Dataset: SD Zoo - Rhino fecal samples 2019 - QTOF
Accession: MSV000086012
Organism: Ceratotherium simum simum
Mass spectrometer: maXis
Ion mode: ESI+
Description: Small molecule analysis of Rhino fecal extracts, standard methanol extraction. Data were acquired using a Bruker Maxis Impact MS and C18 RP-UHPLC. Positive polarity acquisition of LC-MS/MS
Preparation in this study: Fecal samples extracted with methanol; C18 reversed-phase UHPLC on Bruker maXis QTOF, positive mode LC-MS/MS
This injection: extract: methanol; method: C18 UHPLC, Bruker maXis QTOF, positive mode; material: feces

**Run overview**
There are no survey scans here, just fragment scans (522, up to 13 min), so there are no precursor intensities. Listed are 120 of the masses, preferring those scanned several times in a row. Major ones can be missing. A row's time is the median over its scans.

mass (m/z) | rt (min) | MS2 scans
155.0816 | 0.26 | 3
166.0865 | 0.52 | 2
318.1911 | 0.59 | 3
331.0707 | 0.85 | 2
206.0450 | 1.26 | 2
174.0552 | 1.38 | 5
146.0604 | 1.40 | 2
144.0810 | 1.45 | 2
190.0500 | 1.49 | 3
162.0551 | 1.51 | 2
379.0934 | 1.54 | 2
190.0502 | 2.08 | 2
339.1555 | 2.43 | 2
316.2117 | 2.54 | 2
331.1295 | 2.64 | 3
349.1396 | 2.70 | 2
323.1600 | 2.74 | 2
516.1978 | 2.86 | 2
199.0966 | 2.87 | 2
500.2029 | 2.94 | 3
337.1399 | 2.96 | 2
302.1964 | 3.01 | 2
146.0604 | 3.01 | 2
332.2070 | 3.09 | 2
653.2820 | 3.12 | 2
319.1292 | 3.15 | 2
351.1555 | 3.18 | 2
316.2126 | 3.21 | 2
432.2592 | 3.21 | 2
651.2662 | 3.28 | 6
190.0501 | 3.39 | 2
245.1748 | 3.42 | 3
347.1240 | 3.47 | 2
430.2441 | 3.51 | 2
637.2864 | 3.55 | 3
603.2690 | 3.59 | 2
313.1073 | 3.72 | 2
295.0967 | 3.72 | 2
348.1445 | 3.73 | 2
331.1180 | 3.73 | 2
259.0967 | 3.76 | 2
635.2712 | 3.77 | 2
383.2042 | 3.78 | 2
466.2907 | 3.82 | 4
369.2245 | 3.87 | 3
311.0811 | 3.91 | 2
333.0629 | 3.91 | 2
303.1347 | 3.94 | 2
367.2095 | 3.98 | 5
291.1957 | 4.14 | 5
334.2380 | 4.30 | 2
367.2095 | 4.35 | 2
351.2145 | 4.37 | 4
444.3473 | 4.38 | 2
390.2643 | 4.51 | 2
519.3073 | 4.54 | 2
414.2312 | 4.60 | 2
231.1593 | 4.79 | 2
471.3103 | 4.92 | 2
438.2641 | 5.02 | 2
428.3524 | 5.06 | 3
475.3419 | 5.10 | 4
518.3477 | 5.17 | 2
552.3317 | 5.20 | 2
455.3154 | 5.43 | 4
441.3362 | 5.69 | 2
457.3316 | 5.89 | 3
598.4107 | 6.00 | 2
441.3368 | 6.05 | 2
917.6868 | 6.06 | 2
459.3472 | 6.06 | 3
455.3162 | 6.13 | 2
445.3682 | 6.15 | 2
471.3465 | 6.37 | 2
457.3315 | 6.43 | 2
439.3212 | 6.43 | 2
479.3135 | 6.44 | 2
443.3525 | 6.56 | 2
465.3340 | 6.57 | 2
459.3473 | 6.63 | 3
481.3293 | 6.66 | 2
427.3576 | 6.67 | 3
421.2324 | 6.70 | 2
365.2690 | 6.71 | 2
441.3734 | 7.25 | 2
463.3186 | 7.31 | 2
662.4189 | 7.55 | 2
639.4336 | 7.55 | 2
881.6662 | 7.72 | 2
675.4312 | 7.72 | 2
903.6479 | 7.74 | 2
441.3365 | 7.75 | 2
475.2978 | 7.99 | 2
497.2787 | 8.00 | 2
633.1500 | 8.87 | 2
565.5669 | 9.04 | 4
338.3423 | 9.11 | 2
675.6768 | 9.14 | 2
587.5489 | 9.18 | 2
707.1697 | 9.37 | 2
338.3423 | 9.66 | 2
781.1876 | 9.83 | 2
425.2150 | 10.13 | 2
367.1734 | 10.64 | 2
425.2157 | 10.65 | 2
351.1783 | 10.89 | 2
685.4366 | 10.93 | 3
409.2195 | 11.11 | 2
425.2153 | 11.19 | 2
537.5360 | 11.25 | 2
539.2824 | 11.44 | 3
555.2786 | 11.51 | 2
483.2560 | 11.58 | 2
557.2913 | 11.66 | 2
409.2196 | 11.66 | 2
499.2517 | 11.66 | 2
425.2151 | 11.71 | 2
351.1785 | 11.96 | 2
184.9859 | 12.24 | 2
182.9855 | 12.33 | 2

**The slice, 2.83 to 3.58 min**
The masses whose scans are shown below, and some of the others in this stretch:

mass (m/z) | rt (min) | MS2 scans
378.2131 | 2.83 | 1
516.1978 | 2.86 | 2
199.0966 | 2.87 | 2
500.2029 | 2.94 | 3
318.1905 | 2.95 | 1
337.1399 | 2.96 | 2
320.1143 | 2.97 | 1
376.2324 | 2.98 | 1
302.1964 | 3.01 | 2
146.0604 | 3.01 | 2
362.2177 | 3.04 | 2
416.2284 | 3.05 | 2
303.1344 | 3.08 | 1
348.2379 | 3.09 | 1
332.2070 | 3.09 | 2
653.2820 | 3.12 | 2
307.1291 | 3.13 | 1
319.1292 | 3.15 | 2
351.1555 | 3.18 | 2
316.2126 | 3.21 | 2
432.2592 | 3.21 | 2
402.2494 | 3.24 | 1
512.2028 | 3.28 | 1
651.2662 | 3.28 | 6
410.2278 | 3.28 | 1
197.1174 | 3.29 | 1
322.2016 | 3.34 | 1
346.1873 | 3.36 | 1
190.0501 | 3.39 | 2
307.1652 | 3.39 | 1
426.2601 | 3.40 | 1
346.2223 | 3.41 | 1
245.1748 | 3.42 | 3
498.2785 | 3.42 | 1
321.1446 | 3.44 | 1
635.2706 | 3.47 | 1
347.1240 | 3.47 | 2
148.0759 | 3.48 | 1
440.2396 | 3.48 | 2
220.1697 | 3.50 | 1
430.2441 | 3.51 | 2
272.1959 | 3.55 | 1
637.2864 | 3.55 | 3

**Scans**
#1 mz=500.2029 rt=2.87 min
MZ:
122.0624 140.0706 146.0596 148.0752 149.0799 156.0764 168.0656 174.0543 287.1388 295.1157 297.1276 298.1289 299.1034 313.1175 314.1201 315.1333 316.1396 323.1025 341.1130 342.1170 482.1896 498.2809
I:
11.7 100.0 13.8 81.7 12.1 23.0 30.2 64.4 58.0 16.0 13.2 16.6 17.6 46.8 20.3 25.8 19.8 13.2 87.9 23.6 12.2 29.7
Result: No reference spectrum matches. No formula scored well. Low-mass fragments fit 168.0656 C8H10NO3+, 140.0706 C7H10NO2+.

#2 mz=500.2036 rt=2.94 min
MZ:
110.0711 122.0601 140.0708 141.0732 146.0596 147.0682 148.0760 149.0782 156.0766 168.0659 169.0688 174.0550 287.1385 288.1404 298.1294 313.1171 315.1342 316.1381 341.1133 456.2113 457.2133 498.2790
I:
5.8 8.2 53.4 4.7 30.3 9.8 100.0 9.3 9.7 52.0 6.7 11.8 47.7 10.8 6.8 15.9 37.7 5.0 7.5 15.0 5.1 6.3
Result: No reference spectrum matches. No formula scored well. Low-mass fragments fit 168.0659 C8H10NO3+, 156.0766 C6H10N3O2+, 140.0708 C7H10NO2+, 122.0601 C7H8NO+, 110.0711 C5H8N3+.

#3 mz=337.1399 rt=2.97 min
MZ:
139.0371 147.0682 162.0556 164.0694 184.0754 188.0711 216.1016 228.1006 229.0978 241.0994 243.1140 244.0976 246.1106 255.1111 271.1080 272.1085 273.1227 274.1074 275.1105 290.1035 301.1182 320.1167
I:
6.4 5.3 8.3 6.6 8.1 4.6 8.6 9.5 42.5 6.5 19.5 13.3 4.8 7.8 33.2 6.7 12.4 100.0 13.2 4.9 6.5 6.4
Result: C16H21N2O6+; most likely C16H20N2O6 as [M+H]+. No structure assigned. (p = 0.80).
Peaks:
- 162.0556 C9H8NO2+
- 184.0754 C12H10NO+
- 188.0711 C11H10NO2+
- 216.1016 C13H14NO2+
- 229.0978 C13H13N2O2+
- 243.1140 C14H15N2O2+ (loss of C2H6O4)
- 244.0976 C14H14NO3+ (loss of C2H7NO3)
- 271.1080 C15H15N2O3+
- 274.1074 C15H16NO4+ (loss of CH5NO2)
- 290.1035 C15H16NO5+ (loss of CH5NO)
- 301.1182 C16H17N2O4+ (loss of 2 H2O)

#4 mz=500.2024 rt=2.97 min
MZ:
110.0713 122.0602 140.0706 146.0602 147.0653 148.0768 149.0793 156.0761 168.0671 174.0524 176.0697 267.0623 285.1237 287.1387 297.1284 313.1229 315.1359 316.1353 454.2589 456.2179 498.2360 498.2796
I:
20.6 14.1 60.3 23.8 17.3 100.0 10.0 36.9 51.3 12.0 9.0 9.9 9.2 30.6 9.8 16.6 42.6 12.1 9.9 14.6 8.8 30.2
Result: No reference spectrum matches. No formula scored well. Low-mass fragments fit 140.0706 C7H10NO2+, 122.0602 C7H8NO+, 110.0713 C5H8N3+.

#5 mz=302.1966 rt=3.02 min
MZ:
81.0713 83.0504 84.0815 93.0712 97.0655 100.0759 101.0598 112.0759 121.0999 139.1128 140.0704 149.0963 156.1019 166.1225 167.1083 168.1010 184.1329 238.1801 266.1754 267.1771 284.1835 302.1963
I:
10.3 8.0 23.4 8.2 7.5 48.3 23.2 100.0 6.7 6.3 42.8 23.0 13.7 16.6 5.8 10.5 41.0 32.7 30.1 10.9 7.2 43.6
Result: C15H28NO5+; most likely C15H27NO5 as [M+H]+. No structure assigned. (p = 0.80).
Peaks:
- 84.0815 C5H10N+
- 97.0655 C6H9O+
- 100.0759 C5H10NO+
- 101.0598 C5H9O2+
- 112.0759 C6H10NO+
- 139.1128 C9H15O+
- 140.0704 C7H10NO2+
- 149.0963 C10H13O+
- 156.1019 C8H14NO2+
- 166.1225 C10H16NO+
- 184.1329 C10H18NO2+
- 238.1801 C14H24NO2+ (loss of CH2O2 + H2O)
- 266.1754 C15H24NO3+ (loss of 2 H2O)
- 302.1963 C15H28NO5+ precursor

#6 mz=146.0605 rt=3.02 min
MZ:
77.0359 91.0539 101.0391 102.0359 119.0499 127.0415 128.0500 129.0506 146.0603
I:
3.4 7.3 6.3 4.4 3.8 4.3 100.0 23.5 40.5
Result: Composition C9H8NO+; not identified further. This scan alone may not settle the call. (p = 0.98).
Peaks:
- 91.0539 C7H7+ (loss of C2HNO)
- 101.0391 C8H5+ (loss of CH3NO)
- 128.0500 C9H6N+ (loss of H2O)
- 146.0603 C9H8NO+ precursor

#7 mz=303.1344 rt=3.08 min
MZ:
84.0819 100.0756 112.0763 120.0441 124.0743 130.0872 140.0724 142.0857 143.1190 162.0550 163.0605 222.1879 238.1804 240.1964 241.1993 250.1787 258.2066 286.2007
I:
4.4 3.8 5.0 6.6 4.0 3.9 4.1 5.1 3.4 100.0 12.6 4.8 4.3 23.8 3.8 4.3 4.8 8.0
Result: C16H19N2O4+; most likely C16H18N2O4 as [M+H]+. No structure assigned. (p = 0.80).
Peaks:
- 84.0819 C5H10N+
- 112.0763 C6H10NO+
- 120.0441 C7H6NO+
- 142.0857 C7H12NO2+
- 162.0550 C9H8NO2+

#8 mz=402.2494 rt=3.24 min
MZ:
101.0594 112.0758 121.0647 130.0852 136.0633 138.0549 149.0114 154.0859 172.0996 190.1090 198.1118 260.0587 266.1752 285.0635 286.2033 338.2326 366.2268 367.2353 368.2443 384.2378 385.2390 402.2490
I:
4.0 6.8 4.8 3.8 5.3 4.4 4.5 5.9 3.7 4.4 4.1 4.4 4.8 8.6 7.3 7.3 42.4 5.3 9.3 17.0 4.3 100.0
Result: Best ion formula, uncertain: C20H36NO7+.

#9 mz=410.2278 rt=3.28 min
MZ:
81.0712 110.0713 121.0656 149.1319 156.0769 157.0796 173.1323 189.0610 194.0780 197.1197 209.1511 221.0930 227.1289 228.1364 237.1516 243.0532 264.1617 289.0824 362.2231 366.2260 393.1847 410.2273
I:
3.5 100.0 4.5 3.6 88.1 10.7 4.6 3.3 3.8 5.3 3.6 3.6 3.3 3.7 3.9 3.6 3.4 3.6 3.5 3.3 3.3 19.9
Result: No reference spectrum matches. No formula scored well. Low-mass fragments fit 156.0769 C6H10N3O2+, 110.0713 C5H8N3+.

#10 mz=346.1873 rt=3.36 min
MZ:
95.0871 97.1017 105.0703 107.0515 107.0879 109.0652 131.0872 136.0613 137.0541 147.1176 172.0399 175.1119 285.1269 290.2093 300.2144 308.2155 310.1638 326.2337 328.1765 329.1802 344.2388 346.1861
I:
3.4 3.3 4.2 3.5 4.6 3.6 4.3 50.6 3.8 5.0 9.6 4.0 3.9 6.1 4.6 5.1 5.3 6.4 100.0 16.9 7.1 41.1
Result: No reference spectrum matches. Candidate ion formulas, none certain: C16H28NO7+, score 0.89. The first would be C16H27NO7 as [M+H]+. Assuming C16H28NO7+: assigned product ions: 328.1765 C16H26NO6+, 172.0399 C10H6NO2+, 147.1176 C11H15+, 136.0613 C4H10NO4+, 105.0703 C8H9+. Mass differences fit H2O to 328.1765.

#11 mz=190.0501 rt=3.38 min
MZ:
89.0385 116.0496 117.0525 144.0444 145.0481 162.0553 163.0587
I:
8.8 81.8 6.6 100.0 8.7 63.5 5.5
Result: Neutral formula C10H7NO3 ([M+H]+); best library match Kynurenic acid, SMILES O=C(O)c1cc(O)c2ccccc2n1. (Quinolines and derivatives).
Peaks:
- 89.0385 C7H5+
- 116.0496 C8H6N+ (loss of C2H2O3)
- 144.0444 C9H6NO+ (loss of CH2O2)
- 162.0553 C9H8NO2+ (loss of CO)

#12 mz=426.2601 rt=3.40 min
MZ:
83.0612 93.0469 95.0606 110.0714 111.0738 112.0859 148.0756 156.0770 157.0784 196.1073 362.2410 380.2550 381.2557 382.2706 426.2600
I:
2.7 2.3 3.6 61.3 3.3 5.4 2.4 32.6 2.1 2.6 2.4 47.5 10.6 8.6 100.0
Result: C21H36N3O6+; most likely C21H35N3O6 as [M+H]+. No structure assigned. (p = 0.87). Likely class: Carboxylic acids and derivatives.
Peaks:
- 83.0612 C4H7N2+
- 95.0606 C5H7N2+
- 110.0714 C5H8N3+
- 156.0770 C6H10N3O2+
- 380.2550 C20H34N3O4+ (loss of CH2O2)
- 382.2706 C20H36N3O4+ (loss of CO2)
- 426.2600 C21H36N3O6+ precursor

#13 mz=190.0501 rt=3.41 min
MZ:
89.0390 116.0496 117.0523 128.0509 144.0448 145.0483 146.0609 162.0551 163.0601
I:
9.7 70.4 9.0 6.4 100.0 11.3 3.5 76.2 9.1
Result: Level 2: Kynurenic acid | C10H7NO3 | [M+H]+ | O=C(O)c1cc(O)c2ccccc2n1.
Peaks:
- 89.0390 C7H5+
- 116.0496 C8H6N+ (loss of C2H2O3)
- 144.0448 C9H6NO+ (loss of CH2O2)
- 162.0551 C9H8NO2+ (loss of CO)

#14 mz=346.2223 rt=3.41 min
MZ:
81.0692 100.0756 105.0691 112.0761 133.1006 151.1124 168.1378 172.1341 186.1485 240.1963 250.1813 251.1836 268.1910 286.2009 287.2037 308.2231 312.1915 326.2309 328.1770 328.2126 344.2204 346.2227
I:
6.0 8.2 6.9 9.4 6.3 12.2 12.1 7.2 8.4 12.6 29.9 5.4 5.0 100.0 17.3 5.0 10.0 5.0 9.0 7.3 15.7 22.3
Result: C17H32NO6+; most likely C17H31NO6 as [M+H]+. No structure assigned.

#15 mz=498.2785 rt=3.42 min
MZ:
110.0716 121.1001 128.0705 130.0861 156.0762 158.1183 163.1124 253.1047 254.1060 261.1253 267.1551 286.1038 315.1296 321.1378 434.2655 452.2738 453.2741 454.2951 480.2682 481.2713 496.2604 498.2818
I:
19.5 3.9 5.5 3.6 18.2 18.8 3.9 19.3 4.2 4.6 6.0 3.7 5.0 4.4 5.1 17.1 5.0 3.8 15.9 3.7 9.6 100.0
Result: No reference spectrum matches. No formula scored well. Mass differences fit H2O to 480.2682, CH2O2 to 452.2738. Low-mass fragments fit 163.1124 C11H15O+, 158.1183 C8H16NO2+, 130.0861 C6H12NO2+, 128.0705 C6H10NO2+, 110.0716 C5H8N3+.

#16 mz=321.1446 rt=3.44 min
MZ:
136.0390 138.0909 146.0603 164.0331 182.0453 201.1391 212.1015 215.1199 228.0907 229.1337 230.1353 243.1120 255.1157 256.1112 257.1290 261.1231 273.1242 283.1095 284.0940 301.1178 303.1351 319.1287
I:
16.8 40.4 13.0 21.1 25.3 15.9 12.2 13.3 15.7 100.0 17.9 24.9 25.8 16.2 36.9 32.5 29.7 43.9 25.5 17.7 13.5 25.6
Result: Best ion formula, uncertain: C16H21N2O5+. (p = 0.55).
Peaks:
- 136.0390 C7H6NO2+
- 138.0909 C8H12NO+
- 146.0603 C9H8NO+
- 182.0453 C8H8NO4+
- 201.1391 C13H17N2+
- 228.0907 C13H12N2O2+•
- 229.1337 C14H17N2O+ (loss of C2H4O4)
- 257.1290 C15H17N2O2+ (loss of CH2O2 + H2O)
- 261.1231 C14H17N2O3+ (loss of C2H4O2)
- 273.1242 C15H17N2O3+ (loss of CH4O2)
- 303.1351 C16H19N2O4+ (loss of H2O)

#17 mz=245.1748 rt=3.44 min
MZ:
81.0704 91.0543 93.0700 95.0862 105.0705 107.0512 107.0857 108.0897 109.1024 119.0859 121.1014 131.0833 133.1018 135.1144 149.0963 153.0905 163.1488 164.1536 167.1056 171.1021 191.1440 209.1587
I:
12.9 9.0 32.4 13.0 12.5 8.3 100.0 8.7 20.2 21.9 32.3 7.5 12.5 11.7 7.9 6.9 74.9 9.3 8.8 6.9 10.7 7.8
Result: C13H25O4+; most likely C13H24O4 as [M+H]+. No structure assigned. (p = 0.93).
Peaks:
- 81.0704 C6H9+
- 91.0543 C7H7+
- 93.0700 C7H9+
- 95.0862 C7H11+
- 105.0705 C8H9+
- 107.0857 C8H11+
- 109.1024 C8H13+
- 119.0859 C9H11+
- 121.1014 C9H13+
- 133.1018 C10H13+
- 149.0963 C10H13O+
- 163.1488 C12H19+
- 171.1021 C9H15O3+ (loss of C4H10O)
- 191.1440 C13H19O+ (loss of 3 H2O)

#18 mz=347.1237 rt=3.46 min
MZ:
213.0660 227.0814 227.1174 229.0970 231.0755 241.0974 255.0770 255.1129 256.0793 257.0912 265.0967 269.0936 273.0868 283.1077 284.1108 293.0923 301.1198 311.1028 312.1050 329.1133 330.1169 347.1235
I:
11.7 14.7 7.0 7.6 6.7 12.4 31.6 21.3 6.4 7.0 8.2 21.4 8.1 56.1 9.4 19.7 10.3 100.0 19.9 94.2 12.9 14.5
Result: C17H19N2O6+; most likely C17H18N2O6 as [M+H]+. No structure assigned. (p = 0.86).
Peaks:
- 213.0660 C12H9N2O2+
- 227.0814 C13H11N2O2+
- 229.0970 C13H13N2O2+
- 241.0974 C14H13N2O2+
- 255.0770 C14H11N2O3+ (loss of C3H8O3)
- 255.1129 C15H15N2O2+ (loss of C2H4O4)
- 269.0936 C15H13N2O3+ (loss of C2H6O3)
- 273.0868 C14H13N2O4+ (loss of C3H6O2)
- 283.1077 C16H15N2O3+ (loss of CH2O2 + H2O)
- 293.0923 C17H13N2O3+ (loss of 3 H2O)
- 301.1198 C16H17N2O4+ (loss of CH2O2)
- 311.1028 C17H15N2O4+ (loss of 2 H2O)
- 329.1133 C17H17N2O5+ (loss of H2O)
- 347.1235 C17H19N2O6+ precursor
Structure candidates for C17H18N2O6 [M+H]+, most likely first:
- O=Cc1cc(CCC(=O)O)c(Cc2[nH]c(C=O)cc2CCC(=O)O)[nH]1, p=20%
- something else, p=80%

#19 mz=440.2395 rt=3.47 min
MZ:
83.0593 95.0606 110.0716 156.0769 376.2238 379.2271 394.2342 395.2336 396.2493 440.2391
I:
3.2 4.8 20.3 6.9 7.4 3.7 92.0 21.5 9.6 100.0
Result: C21H34N3O7+; most likely C21H33N3O7 as [M+H]+. No structure assigned. (p = 0.85).
Peaks:
- 95.0606 C5H7N2+
- 110.0716 C5H8N3+
- 156.0769 C6H10N3O2+
- 376.2238 C20H30N3O4+ (loss of CH2O2 + H2O)
- 394.2342 C20H32N3O5+ (loss of CH2O2)
- 396.2493 C20H34N3O5+ (loss of CO2)
- 440.2391 C21H34N3O7+ precursor

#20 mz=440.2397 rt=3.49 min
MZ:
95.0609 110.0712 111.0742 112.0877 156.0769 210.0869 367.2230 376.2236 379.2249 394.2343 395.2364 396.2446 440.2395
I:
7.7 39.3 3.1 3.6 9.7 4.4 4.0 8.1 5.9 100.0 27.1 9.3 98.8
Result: C21H34N3O7+; most likely C21H33N3O7 as [M+H]+. No structure assigned. (p = 0.85).
Peaks:
- 95.0609 C5H7N2+
- 110.0712 C5H8N3+
- 156.0769 C6H10N3O2+
- 210.0869 C9H12N3O3+
- 376.2236 C20H30N3O4+ (loss of CH2O2 + H2O)
- 379.2249 C20H31N2O5+ (loss of CH3NO2)
- 394.2343 C20H32N3O5+ (loss of CH2O2)
- 440.2395 C21H34N3O7+ precursor

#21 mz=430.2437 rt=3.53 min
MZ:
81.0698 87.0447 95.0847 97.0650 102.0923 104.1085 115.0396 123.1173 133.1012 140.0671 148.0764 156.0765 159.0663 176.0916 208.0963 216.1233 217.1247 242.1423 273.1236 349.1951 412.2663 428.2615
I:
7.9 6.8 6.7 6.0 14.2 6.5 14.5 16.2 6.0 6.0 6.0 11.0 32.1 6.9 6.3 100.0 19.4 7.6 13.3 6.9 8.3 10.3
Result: Best ion formula, uncertain: C21H36NO8+. (p = 0.80).
Peaks:
- 81.0698 C6H9+
- 87.0447 C4H7O2+
- 97.0650 C6H9O+
- 102.0923 C5H12NO+
- 115.0396 C5H7O3+
- 123.1173 C9H15+
- 133.1012 C10H13+
- 148.0764 C9H10NO+
- 159.0663 C7H11O4+
- 176.0916 C7H14NO4+
- 216.1233 C10H18NO4+

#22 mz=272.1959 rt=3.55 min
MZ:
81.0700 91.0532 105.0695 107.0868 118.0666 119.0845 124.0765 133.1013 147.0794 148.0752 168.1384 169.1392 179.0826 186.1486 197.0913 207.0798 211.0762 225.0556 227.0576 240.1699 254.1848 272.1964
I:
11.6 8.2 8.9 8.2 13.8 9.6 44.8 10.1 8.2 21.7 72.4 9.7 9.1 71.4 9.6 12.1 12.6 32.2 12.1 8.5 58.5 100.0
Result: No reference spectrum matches. No formula scored well. Mass differences fit H2O to 254.1848, CH4O to 240.1699. Low-mass fragments fit 168.1384 C10H18NO+, 124.0765 C7H10NO+, 81.0700 C6H9+.

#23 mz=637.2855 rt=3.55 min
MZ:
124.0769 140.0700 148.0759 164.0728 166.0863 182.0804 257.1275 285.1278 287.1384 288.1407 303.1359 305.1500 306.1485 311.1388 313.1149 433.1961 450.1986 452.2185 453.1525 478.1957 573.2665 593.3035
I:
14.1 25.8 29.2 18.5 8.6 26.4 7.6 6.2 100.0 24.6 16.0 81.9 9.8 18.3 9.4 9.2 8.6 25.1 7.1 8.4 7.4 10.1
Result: C33H41N4O9+; most likely C33H40N4O9 as [M+H]+. No structure assigned. This scan alone may not settle the call. (p = 0.83).
Peaks:
- 124.0769 C7H10NO+
- 148.0759 C9H10NO+
- 166.0863 C9H12NO2+
- 182.0804 C7H10N4O2+•
- 285.1278 C21H17O+
- 305.1500 C16H21N2O4+
- 311.1388 C18H19N2O3+
- 313.1149 C12H17N4O6+
- 452.2185 C25H30N3O5+

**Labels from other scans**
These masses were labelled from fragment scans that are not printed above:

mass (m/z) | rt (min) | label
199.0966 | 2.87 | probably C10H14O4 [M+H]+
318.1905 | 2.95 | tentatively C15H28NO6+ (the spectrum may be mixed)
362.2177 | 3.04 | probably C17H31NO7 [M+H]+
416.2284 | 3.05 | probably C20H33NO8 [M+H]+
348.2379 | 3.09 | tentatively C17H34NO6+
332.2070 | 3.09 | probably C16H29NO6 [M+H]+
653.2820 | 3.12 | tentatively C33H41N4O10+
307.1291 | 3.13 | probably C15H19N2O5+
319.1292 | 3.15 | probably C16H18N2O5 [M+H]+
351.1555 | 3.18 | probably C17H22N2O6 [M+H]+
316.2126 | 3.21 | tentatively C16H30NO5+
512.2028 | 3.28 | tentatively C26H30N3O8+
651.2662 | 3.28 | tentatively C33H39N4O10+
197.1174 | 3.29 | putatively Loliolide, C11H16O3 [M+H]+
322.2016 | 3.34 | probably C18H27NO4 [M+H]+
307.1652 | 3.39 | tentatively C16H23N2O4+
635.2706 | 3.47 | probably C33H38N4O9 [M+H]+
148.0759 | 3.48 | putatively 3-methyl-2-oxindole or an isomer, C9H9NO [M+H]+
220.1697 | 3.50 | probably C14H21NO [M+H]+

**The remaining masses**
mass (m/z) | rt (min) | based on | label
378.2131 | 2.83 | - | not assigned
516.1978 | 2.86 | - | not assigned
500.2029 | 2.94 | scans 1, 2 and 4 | not assigned
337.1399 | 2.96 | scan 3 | probably C16H20N2O6 [M+H]+
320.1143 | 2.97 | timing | probably [M+H-NH3]+ of the molecule that gives 337.1399 (C16H20N2O6)
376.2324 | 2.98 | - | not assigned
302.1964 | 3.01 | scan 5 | probably C15H27NO5 [M+H]+
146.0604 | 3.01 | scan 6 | probably C9H8NO+
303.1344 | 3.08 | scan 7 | probably C16H18N2O4 [M+H]+
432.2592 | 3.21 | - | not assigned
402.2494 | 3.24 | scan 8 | tentatively C20H36NO7+
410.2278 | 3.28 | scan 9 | not assigned
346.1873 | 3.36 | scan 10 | not assigned
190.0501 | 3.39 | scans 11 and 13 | putatively Kynurenic acid, C10H7NO3 [M+H]+
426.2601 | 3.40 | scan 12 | probably C21H35N3O6 [M+H]+
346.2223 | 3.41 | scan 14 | probably C17H31NO6 [M+H]+
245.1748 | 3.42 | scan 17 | probably C13H24O4 [M+H]+
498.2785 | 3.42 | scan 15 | not assigned
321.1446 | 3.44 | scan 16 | tentatively C16H21N2O5+
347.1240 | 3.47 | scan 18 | probably C17H18N2O6 [M+H]+
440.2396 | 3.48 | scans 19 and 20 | probably C21H33N3O7 [M+H]+
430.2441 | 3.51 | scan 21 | tentatively C21H36NO8+
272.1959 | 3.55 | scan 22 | not assigned
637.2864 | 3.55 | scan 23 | probably C33H40N4O9 [M+H]+

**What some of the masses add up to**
- At 2.96 min, 2 masses probably come from one molecule, C16H20N2O6: 337.1399 [M+H]+ and 320.1143 [M+H-NH3]+.